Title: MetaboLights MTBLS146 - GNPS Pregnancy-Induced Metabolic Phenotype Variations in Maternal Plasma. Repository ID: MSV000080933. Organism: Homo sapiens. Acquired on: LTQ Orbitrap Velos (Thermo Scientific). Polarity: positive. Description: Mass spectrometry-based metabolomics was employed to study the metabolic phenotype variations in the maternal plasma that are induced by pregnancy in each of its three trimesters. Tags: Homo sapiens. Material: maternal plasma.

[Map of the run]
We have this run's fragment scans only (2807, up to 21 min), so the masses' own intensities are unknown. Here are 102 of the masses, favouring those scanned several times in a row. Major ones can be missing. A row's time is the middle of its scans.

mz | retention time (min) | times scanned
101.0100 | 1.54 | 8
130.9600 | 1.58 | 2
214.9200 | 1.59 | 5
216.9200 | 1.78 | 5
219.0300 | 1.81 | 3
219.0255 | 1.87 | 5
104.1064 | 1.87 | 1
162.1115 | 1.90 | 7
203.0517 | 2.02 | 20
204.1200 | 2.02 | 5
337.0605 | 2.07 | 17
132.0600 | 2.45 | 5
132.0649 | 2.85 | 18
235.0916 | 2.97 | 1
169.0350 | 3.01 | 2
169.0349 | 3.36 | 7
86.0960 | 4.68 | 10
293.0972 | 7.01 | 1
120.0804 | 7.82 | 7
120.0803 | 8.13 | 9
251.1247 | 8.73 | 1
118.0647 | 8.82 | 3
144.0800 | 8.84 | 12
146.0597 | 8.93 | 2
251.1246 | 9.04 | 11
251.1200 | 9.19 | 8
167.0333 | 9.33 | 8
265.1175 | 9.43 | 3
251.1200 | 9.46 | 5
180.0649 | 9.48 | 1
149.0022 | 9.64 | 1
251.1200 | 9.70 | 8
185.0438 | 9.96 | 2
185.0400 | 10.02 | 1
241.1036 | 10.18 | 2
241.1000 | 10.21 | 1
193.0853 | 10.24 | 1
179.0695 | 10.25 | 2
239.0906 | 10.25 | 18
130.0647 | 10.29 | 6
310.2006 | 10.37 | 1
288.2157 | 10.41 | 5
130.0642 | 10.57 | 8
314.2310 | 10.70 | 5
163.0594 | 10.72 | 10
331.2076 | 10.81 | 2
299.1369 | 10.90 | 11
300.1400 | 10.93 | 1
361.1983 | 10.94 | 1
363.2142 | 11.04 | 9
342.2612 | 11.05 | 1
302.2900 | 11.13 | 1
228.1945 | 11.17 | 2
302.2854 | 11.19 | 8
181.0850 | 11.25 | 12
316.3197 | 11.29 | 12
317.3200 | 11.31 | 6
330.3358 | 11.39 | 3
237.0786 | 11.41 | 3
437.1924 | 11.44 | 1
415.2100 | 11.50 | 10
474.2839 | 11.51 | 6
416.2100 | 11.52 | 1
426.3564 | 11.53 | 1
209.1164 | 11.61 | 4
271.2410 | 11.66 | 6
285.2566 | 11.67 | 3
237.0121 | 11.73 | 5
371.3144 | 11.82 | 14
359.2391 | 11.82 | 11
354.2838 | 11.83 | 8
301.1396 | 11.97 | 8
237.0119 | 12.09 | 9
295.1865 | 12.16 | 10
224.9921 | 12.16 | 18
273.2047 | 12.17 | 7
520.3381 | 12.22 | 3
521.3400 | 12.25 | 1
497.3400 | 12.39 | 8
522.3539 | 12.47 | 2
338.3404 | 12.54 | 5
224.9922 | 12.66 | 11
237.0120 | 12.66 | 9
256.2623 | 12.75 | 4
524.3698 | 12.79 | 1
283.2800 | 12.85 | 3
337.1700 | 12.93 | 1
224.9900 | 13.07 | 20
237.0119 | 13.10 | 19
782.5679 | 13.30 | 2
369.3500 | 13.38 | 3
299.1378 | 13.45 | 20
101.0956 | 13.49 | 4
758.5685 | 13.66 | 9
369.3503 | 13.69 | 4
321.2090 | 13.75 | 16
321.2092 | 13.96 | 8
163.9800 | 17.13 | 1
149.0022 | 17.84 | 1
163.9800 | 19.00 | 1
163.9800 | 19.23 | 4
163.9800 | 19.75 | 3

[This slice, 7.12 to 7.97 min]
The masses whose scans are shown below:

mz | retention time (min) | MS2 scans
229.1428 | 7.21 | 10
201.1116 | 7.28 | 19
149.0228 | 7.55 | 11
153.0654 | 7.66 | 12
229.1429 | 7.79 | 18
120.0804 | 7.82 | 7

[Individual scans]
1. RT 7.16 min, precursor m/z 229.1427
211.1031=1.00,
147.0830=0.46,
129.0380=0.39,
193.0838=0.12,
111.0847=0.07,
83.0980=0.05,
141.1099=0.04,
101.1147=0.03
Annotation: Best ion formula, uncertain: C12H21O4+. A better scan would help confirm this. Much of the strong signal is not assigned to this ion.

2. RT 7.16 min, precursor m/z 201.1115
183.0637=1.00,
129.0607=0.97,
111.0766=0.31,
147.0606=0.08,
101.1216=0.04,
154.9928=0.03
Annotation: Best ion formula, uncertain: C10H17O4+. A better scan would help confirm this. Much of the strong signal is not assigned to this ion.

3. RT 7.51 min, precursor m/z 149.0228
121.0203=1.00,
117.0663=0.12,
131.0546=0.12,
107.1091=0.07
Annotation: Best ion formula, uncertain: C8H5O3+. A better scan would help confirm this. Much of the strong signal is not assigned to this ion.

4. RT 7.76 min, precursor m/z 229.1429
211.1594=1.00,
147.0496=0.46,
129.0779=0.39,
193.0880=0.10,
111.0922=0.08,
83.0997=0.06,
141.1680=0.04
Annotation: Ion formula C12H21O4+; adduct and structure open. A better scan would help confirm this. Much of the strong signal is not assigned to this ion.

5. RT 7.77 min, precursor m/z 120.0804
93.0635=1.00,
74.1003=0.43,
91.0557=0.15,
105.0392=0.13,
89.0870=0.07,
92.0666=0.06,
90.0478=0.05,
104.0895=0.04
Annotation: Best ion formula, uncertain: C8H10N+. A better scan would help confirm this. Much of the strong signal is not assigned to this ion.

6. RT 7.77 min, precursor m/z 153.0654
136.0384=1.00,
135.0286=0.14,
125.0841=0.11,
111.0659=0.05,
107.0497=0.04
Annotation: [M+H]+ of C7H8N2O2; best candidate, uncertain: N1-Methyl-4-pyridone-3-carboxamide, Cn1ccc(=O)c(C(N)=O)c1.
Peak formulas, by exact mass:
  136.0384 = C7H6NO2+ (NH3 lost)
Structure candidates for C7H8N2O2 [M+H]+, most likely first:
  N1-Methyl-4-pyridone-3-carboxamide, Cn1ccc(=O)c(C(N)=O)c1 (56%)
  other (44%)

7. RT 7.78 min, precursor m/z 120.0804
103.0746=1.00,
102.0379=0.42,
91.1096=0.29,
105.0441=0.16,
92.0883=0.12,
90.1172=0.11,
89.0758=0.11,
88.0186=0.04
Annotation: Best ion formula, uncertain: C8H10N+. A better scan would help confirm this. Much of the strong signal is not assigned to this ion.

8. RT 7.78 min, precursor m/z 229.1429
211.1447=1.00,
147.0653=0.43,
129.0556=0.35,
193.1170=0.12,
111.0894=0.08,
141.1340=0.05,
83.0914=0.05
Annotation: Best ion formula, uncertain: C12H21O4+. A better scan would help confirm this. Much of the strong signal is not assigned to this ion.

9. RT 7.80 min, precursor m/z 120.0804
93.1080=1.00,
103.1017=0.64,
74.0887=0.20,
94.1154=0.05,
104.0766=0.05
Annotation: Best ion formula, uncertain: C8H10N+. A better scan would help confirm this. Much of the strong signal is not assigned to this ion.

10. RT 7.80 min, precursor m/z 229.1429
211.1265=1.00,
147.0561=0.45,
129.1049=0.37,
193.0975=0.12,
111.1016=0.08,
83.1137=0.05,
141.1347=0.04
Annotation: Best ion formula, uncertain: C12H21O4+. A better scan would help confirm this. Much of the strong signal is not assigned to this ion.

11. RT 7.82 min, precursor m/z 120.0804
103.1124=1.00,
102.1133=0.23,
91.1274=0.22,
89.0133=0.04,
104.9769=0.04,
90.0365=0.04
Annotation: Best ion formula, uncertain: C8H10N+. A better scan would help confirm this. Much of the strong signal is not assigned to this ion.

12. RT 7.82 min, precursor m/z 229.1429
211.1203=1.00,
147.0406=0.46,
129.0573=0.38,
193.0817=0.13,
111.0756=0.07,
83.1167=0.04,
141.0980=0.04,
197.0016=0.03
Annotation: Best ion formula, uncertain: C12H21O4+. A better scan would help confirm this. Much of the strong signal is not assigned to this ion.

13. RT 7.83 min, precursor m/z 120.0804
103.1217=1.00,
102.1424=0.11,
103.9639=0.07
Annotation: Best ion formula, uncertain: C8H10N+. A better scan would help confirm this. Much of the strong signal is not assigned to this ion.

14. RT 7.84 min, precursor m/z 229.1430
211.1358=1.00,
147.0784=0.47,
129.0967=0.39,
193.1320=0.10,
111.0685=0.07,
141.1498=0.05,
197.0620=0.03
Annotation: Best ion formula, uncertain: C12H21O4+. A better scan would help confirm this.

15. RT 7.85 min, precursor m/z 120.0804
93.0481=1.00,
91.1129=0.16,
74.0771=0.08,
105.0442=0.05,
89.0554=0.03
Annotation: Best ion formula, uncertain: C8H10N+. A better scan would help confirm this. Much of the strong signal is not assigned to this ion.

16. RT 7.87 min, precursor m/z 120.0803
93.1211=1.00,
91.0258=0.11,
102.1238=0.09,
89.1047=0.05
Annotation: Best ion formula, uncertain: C8H10N+. A better scan would help confirm this. Much of the strong signal is not assigned to this ion.

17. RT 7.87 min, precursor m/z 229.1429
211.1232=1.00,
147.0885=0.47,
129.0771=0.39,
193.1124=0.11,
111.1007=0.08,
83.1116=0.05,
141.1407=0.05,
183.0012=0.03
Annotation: Best ion formula, uncertain: C12H21O4+. A better scan would help confirm this. Much of the strong signal is not assigned to this ion.

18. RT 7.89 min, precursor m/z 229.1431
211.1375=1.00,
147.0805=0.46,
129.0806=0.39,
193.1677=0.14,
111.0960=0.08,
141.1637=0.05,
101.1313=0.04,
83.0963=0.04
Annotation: Best ion formula, uncertain: C12H21O4+. A better scan would help confirm this. Much of the strong signal is not assigned to this ion.

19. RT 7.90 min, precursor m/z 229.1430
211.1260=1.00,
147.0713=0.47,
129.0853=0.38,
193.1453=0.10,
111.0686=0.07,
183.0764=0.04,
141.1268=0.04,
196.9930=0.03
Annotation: Best ion formula, uncertain: C12H21O4+. A better scan would help confirm this. Much of the strong signal is not assigned to this ion.

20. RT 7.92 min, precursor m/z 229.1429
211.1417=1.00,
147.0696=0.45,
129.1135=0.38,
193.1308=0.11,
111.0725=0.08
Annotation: Best ion formula, uncertain: C12H21O4+. A better scan would help confirm this. Much of the strong signal is not assigned to this ion.

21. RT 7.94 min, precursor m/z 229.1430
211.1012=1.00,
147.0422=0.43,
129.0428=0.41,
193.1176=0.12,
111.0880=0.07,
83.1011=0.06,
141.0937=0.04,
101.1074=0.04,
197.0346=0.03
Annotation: Best ion formula, uncertain: C12H21O4+. A better scan would help confirm this. Much of the strong signal is not assigned to this ion.

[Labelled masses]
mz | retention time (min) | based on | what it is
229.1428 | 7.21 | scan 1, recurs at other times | tentatively C12H21O4+ (the spectrum may be mixed) (perhaps background, or a peak's tail)
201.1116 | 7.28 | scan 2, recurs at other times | tentatively C10H17O4+ (the spectrum may be mixed) (perhaps background, or a peak's tail)
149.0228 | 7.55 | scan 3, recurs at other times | tentatively C8H5O3+ (the spectrum may be mixed) (perhaps background, or a peak's tail)
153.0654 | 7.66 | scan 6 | tentatively N1-Methyl-4-pyridone-3-carboxamide, C7H8N2O2 [M+H]+
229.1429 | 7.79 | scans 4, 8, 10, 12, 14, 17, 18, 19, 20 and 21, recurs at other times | probably C12H21O4+ (the spectrum may be mixed) (perhaps background, or a peak's tail)
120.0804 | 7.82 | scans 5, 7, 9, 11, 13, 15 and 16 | tentatively C8H10N+ (the spectrum may be mixed)